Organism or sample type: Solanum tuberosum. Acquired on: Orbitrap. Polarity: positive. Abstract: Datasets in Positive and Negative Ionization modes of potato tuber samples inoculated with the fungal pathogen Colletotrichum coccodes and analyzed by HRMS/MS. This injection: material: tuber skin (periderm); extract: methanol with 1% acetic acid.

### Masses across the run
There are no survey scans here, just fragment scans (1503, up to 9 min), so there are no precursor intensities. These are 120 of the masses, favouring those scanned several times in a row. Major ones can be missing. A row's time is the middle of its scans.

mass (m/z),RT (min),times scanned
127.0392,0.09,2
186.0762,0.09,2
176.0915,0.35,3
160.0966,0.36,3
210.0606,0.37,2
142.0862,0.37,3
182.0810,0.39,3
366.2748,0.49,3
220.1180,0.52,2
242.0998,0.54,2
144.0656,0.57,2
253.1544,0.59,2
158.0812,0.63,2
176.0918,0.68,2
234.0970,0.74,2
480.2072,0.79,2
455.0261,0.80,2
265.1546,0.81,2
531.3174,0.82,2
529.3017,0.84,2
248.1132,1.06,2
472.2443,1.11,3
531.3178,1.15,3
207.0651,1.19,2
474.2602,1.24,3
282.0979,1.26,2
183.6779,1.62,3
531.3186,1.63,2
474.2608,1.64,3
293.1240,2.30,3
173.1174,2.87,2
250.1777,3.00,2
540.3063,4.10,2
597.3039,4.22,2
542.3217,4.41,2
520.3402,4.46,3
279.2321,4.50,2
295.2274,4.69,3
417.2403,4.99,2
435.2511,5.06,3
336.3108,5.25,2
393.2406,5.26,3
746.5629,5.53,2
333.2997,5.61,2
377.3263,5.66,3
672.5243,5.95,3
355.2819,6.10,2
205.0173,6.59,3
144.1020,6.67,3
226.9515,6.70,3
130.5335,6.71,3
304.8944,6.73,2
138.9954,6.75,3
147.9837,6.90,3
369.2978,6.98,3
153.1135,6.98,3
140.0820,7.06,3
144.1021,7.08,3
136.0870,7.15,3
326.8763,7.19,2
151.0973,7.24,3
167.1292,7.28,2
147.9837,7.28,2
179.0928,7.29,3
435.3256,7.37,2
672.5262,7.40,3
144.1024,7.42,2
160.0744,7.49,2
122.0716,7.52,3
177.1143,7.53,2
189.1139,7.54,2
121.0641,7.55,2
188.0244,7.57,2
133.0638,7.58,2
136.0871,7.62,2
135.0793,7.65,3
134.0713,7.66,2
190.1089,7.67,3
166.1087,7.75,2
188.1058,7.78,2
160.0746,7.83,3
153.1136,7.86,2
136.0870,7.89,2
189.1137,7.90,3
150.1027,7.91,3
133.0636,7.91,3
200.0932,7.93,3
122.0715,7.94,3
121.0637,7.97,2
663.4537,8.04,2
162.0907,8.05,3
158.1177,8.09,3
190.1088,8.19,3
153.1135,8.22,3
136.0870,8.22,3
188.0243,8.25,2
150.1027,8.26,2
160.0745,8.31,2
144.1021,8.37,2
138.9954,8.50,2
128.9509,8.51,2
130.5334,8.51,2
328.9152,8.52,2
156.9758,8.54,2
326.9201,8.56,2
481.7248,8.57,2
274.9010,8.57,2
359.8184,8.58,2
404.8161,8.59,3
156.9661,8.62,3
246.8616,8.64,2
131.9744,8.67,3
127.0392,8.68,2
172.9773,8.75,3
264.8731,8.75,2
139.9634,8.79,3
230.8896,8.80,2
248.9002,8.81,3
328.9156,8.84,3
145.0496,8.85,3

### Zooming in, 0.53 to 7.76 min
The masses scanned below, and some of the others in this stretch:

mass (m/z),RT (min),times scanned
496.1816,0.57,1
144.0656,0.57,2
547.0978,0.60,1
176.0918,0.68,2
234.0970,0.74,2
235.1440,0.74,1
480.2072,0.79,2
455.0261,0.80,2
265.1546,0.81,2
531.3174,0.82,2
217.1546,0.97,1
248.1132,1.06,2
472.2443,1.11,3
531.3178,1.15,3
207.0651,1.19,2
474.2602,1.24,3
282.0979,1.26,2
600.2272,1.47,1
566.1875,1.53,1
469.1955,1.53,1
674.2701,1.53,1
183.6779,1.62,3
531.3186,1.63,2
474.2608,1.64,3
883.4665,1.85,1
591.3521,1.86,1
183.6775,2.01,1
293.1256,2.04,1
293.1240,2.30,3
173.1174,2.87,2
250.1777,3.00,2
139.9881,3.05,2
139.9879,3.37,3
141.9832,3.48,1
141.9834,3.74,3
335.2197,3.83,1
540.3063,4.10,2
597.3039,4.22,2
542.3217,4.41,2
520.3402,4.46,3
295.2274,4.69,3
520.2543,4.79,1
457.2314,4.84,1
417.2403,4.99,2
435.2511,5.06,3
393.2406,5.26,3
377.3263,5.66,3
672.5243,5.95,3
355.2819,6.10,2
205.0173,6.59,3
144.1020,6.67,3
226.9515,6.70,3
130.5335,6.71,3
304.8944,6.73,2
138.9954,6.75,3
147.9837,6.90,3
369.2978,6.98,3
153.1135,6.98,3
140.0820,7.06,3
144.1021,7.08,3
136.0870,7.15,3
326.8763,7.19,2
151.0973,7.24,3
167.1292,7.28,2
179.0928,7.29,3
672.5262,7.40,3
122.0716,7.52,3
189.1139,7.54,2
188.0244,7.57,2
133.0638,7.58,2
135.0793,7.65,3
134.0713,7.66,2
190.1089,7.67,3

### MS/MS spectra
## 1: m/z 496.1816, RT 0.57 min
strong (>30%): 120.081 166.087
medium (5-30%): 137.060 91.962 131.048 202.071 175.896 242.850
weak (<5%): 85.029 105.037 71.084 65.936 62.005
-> Low-mass fragments fit 120.081 C8H10N+. Commonly read as 120.081 (phenylalanine immonium), though other structures fit. Candidate ion formulas, none certain: C24H34NO6S2+ 0.39.

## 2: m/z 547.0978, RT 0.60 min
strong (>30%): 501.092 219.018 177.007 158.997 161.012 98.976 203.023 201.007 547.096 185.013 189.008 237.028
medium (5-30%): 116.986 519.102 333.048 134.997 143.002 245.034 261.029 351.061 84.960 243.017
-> Losses from the precursor: CO to 519.102, CH2O2 to 501.092.

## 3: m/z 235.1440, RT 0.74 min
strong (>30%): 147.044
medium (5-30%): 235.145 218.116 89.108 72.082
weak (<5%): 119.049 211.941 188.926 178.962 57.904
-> Likely Coumaroyl putrescin, NCCCCNC(=O)C=Cc1ccc(O)cc1 (C13H18N2O2, [M+H]+). Confidence 0.90.
Candidates for C13H18N2O2 [M+H]+, with the chance of each: Coumaroyl putrescin, NCCCCNC(=O)C=Cc1ccc(O)cc1: 0.90; other: 0.10
Annotated peaks: 235.145 C13H19N2O2+ precursor; 147.044 C9H7O2+ coumaroyl acylium; 119.049 C8H7O+ (piece *C=Cc1ccc(O)cc1); 89.108 C4H13N2+ (piece *NCCCCN); 72.082 C4H10N+ (piece *CCCCN)

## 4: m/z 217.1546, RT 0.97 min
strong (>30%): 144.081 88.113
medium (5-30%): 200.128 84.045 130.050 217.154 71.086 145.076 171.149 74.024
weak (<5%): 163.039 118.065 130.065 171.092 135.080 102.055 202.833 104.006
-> Ion C10H21N2O3+, likely [M+H]+ of C10H20N2O3; structure open. Much of the strong signal is not assigned to this ion.

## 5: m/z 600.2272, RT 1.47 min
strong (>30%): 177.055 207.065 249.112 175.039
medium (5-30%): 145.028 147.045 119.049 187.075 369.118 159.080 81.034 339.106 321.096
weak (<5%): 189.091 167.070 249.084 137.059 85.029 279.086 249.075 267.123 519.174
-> Ion C27H38NO14+, likely [M+NH4]+ of C27H34O14; structure open. Confidence 0.82.
Annotated peaks: 369.118 C17H21O9+; 321.096 C16H17O7+; 249.112 C14H17O4+; 207.065 C11H11O4+; 189.091 C12H13O2+; 187.075 C12H11O2+; 177.055 C10H9O3+; 175.039 C10H7O3+; 167.070 C9H11O3+; 159.080 C11H11O+; 147.045 C9H7O2+; 145.028 C9H5O2+; 119.049 C8H7O+; 81.034 C5H5O+

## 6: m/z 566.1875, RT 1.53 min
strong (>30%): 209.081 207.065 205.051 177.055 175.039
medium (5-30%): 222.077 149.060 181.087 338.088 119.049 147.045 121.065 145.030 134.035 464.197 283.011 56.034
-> Tentative composition C26H32NO13+. Confidence 0.77.
Annotated peaks: 338.088 C15H16NO8+; 283.011 C11H7O9+; 222.077 C11H12NO4+; 209.081 C11H13O4+; 207.065 C11H11O4+; 205.051 C11H9O4+; 181.087 C10H13O3+; 177.055 C10H9O3+; 175.039 C10H7O3+; 149.060 C9H9O2+; 147.045 C9H7O2+; 145.030 C9H5O2+; 121.065 C8H9O+; 119.049 C8H7O+

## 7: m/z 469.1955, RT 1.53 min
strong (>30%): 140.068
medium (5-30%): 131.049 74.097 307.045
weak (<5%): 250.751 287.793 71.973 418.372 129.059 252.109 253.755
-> Low-mass fragments fit 74.097 C4H12N+. Candidate ion formulas, none certain: C23H30N2NaO7+ 0.10.

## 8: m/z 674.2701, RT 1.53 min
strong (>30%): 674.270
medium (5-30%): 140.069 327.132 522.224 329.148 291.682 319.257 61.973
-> Tentative composition C36H40N3O10+. Another ion of the same compound would help confirm this.

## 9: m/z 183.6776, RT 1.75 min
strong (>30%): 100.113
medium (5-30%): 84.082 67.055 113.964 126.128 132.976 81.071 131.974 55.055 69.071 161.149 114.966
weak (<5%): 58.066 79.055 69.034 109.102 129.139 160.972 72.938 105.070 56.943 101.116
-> Unassigned.

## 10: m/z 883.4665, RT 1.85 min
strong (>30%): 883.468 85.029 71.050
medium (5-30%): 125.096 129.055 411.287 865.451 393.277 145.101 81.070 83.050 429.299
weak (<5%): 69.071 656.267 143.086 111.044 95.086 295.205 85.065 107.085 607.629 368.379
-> The ion is C45H71O17+. This scan alone may not settle the call. Confidence 0.91.
Candidates for C45H70O17 [M+H]+, with the chance of each: CC1CCC2(OC1)OC1CC3C4C(=O)C=C5CC(OC6OC(CO)C(OC7OC(C)C(O)C(O)C7O)C(O)C6OC6OC(C)C(O)C(O)C6O)CCC5(C)C4CCC3(C)C1C2C: 0.16; CC1CCC2(OC1)OC1CC3C4CC=C5CC(OC6OC(CO)C(OC7OC(C)C(O)C(O)C7O)C(O)C6OC6OC(C)C(O)C(O)C6O)CCC5(C)C4CC(=O)C3(C)C1C2C: 0.15; CC(C(=O)CCC(C)CO)=C1C(=O)CC2C3CCC4=CC(OC5OC(CO)C(O)C(OC6OC(C)C(O)C(O)C6O)C5OC5OC(C)C(O)C(O)C5O)CCC4(C)C3CCC12C: 0.03; other: 0.66
Annotated peaks: 883.468 C45H71O17+ precursor; 429.299 C27H41O4+; 295.205 C21H27O+; 145.101 C11H13+; 143.086 C11H11+; 129.055 C6H9O3+; 125.096 C8H13O+; 111.044 C6H7O2+; 107.085 C8H11+; 95.086 C7H11+; 85.065 C5H9O+; 85.029 C4H5O2+; 83.050 C5H7O+; 81.070 C6H9+; 71.050 C4H7O+; 69.071 C5H9+

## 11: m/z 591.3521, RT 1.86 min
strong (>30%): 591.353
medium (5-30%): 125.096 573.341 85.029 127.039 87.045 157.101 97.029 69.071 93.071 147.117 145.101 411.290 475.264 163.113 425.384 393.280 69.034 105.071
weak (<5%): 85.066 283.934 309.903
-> Tentative composition C33H51O9+. Confidence 0.83. Class: Steroids and steroid derivatives.
Candidates for C33H50O9 [M+H]+, with the chance of each: CC1CCC2(OC1)OC1CC3C4CC=C5CC(OC(=O)C(O)C(C)(CO)C(=O)O)C(O)CC5(C)C4CCC3(C)C1C2C: 0.12; C=C(CCC1=C(C)C2C(CC3C4CC=C5CC(O)CC(O)C5(C)C4CCC32C)O1)COC1OC(CO)C(O)C(O)C1O: 0.03; other: 0.85
Annotated peaks: 591.353 C33H51O9+ precursor; 573.341 C33H49O8+; 411.290 C27H39O3+; 393.280 C27H37O2+; 163.113 C11H15O+; 157.101 C12H13+; 147.117 C11H15+; 145.101 C11H13+; 127.039 C6H7O3+; 125.096 C8H13O+; 105.071 C8H9+; 97.029 C5H5O2+; 93.071 C7H9+; 87.045 C4H7O2+; 85.066 C5H9O+; 85.029 C4H5O2+; 69.071 C5H9+; 69.034 C4H5O+

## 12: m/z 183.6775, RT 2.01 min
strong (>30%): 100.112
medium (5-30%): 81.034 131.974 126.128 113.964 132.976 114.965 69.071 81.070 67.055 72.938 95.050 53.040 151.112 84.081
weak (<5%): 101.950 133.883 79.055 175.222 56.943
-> Not annotated.

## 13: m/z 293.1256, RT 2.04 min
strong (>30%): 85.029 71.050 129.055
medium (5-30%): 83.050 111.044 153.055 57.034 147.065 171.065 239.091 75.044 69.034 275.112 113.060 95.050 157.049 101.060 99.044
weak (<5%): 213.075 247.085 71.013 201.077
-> Low-mass fragments fit 113.060 C6H9O2+, 95.050 C6H7O+, 85.029 C4H5O2+, 83.050 C5H7O+, 75.044 C3H7O2+, 71.050 C4H7O+, 69.034 C4H5O+, 57.034 C3H5O+. Candidate ion formulas, none certain: C13H17N4O4+ 0.46.

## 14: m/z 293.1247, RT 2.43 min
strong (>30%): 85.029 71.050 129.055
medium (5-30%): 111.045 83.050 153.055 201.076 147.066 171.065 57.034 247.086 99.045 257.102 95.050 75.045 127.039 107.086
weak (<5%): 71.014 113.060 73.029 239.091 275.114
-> Tentative composition C12H21O8+. This scan alone may not settle the call. Confidence 0.58.
Annotated peaks: 275.114 C12H19O7+; 257.102 C12H17O6+; 239.091 C12H15O5+; 201.076 C9H13O5+; 171.065 C8H11O4+; 153.055 C8H9O3+; 147.066 C6H11O4+; 129.055 C6H9O3+; 127.039 C6H7O3+; 113.060 C6H9O2+; 111.045 C6H7O2+; 107.086 C8H11+; 99.045 C5H7O2+; 95.050 C6H7O+; 85.029 C4H5O2+; 83.050 C5H7O+; 75.045 C3H7O2+; 73.029 C3H5O2+; 71.050 C4H7O+; 71.014 C3H3O2+; 57.034 C3H5O+

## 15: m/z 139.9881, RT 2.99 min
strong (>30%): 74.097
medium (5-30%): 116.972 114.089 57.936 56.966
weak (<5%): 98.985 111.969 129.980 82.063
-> Likely inorganic or metal-containing ion. This scan alone may not settle the call. Confidence 0.78.

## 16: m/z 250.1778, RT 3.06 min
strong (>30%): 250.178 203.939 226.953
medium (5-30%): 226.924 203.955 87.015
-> The ion is C13H25NNaO2+. Another ion of the same compound would help confirm this.

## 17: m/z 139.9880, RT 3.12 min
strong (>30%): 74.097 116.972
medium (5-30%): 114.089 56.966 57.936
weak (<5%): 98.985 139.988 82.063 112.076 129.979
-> Likely inorganic or metal-containing ion. This scan alone may not settle the call. Confidence 0.78.

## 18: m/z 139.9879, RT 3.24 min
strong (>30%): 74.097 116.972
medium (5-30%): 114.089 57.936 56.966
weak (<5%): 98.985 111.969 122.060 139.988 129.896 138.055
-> Likely inorganic or metal-containing ion. This scan alone may not settle the call. Confidence 0.78.

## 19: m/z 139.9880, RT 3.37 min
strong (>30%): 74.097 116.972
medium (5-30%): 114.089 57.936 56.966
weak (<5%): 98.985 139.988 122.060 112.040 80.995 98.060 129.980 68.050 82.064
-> Likely inorganic or metal-containing ion. This scan alone may not settle the call. Confidence 0.78.

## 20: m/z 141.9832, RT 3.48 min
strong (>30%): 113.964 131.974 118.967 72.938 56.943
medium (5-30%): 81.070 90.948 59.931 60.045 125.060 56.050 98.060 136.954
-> Probably not a sample metabolite as such: chromium adduct ion, CrC2H6N2O2+. Confidence 0.71.

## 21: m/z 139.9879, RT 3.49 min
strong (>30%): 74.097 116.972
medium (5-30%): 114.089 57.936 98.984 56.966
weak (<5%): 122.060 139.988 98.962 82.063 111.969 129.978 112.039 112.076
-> Likely inorganic or metal-containing ion. This scan alone may not settle the call. Confidence 0.78.

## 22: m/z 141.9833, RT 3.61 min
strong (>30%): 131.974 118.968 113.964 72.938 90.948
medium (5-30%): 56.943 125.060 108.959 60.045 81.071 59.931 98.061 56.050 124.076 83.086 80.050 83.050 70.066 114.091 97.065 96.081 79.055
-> Probably not a sample metabolite as such: chromium adduct ion, CrC2H6N2O2+. Confidence 0.71.

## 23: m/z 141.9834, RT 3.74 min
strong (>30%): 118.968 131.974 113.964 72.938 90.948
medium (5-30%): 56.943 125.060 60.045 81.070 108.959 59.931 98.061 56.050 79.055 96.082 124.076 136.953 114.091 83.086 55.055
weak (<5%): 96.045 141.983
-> Probably not a sample metabolite as such: chromium adduct ion, CrC2H6N2O2+. Confidence 0.71.

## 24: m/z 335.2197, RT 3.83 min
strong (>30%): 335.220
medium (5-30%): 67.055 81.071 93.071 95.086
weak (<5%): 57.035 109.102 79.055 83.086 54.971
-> Ion C18H32NaO4+, likely [M+Na]+ of C18H32O4; structure open. Confidence 0.72.
Annotated peaks: 335.220 C18H32NaO4+ precursor; 109.102 C8H13+; 95.086 C7H11+; 93.071 C7H9+; 83.086 C6H11+; 81.071 C6H9+; 79.055 C6H7+; 67.055 C5H7+; 57.035 C3H5O+

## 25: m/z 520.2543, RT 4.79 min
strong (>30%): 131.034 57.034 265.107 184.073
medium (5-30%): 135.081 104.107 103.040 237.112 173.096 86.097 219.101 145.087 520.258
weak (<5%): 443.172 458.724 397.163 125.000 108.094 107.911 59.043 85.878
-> Candidate ion formulas, none certain: C27H38NO9+ 0.65. If C27H38NO9+: assigned product ions: 443.172 C24H27O8+, 265.107 C14H17O5+, 237.112 C13H17O4+, 173.096 C12H13O+, 145.087 C7H13O3+, 135.081 C9H11O+, 131.034 C5H7O4+, 103.040 C4H7O3+, 57.034 C3H5O+.

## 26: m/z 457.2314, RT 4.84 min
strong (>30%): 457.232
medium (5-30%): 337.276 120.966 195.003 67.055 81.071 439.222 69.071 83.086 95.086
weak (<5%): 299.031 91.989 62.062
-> The ion is C21H39NaO7P+. Confidence 0.98.
Annotated peaks: 457.232 C21H39NaO7P+ precursor; 439.222 C21H37NaO6P+; 195.003 C3H9NaO6P+; 95.086 C7H11+; 83.086 C6H11+; 81.071 C6H9+; 69.071 C5H9+; 67.055 C5H7+

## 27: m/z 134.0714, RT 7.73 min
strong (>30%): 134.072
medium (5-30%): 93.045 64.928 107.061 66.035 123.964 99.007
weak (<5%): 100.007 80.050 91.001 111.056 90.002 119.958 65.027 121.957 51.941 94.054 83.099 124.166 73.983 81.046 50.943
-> The ion is C7H8N3+.

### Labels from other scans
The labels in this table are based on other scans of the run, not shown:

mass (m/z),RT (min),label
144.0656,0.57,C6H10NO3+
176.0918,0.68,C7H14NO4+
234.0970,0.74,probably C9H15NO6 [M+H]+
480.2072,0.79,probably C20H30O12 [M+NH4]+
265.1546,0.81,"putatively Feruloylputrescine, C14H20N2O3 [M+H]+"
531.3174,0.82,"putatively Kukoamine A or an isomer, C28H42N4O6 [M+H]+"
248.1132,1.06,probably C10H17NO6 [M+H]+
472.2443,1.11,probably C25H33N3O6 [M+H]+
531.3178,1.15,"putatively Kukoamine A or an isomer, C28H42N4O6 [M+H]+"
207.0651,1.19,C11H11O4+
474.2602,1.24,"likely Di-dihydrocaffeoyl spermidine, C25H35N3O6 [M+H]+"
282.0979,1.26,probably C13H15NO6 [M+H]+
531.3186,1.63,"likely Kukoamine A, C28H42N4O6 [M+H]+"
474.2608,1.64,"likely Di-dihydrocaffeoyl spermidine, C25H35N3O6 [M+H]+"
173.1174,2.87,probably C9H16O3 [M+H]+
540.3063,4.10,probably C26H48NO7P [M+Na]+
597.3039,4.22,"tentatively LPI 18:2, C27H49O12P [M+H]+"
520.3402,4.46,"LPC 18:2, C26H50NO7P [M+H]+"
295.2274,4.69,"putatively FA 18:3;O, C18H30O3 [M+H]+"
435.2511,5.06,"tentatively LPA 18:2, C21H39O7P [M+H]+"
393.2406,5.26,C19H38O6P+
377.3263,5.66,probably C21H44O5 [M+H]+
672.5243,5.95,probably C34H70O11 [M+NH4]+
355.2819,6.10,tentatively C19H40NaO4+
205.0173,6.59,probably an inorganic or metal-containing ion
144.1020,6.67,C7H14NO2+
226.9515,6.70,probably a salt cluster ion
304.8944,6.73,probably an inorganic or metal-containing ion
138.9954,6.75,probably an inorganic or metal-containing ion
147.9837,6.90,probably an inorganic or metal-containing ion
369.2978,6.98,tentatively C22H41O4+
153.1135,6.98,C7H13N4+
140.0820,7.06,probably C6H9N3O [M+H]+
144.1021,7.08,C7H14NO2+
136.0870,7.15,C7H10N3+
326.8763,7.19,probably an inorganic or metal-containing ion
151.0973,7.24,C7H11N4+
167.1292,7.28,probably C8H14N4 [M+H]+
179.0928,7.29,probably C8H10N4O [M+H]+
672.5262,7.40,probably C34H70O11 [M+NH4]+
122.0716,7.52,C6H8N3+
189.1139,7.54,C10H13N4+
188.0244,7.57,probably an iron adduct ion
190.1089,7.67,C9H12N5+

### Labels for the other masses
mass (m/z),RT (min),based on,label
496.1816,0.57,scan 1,unlabelled
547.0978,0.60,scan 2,unlabelled
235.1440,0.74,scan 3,"likely Coumaroyl putrescin, C13H18N2O2 [M+H]+"
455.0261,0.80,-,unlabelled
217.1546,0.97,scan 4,probably C10H20N2O3 [M+H]+ (the spectrum may be mixed)
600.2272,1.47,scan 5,probably C27H34O14 [M+NH4]+
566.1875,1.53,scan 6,tentatively C26H32NO13+
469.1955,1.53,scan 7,unlabelled
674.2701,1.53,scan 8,tentatively C36H40N3O10+
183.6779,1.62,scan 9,unlabelled
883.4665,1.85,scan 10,probably C45H71O17+
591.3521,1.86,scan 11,tentatively C33H51O9+
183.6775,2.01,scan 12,unlabelled
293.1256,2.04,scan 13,unlabelled
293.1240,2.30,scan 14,tentatively C12H21O8+
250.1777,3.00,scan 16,probably C13H25NNaO2+
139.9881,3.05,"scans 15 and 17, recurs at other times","probably an inorganic or metal-containing ion (perhaps background, or a peak's tail)"
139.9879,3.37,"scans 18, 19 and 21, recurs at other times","probably an inorganic or metal-containing ion (perhaps background, or a peak's tail)"
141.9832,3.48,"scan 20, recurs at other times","probably a chromium adduct ion (perhaps background, or a peak's tail)"
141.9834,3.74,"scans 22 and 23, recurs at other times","probably a chromium adduct ion (perhaps background, or a peak's tail)"
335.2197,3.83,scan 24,probably C18H32O4 [M+Na]+
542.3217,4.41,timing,probably [M+Na]+ of the molecule that gives 520.3402 (LPC 18:2)
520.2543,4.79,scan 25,unlabelled
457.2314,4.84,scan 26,C21H39NaO7P+
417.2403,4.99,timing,probably [M+H-H2O]+ of the molecule that gives 435.2511 (tentatively LPA 18:2)
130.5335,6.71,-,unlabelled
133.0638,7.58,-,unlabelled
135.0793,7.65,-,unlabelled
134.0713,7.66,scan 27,probably C7H8N3+

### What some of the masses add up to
- At 4.46 min, 2 masses probably come from one molecule, LPC 18:2 (C26H50NO7P): 520.3402 [M+H]+ and 542.3217 [M+Na]+.
- At 5.06 min, 2 masses probably come from one molecule, tentatively LPA 18:2 (C21H39O7P): 435.2511 [M+H]+ and 417.2403 [M+H-H2O]+.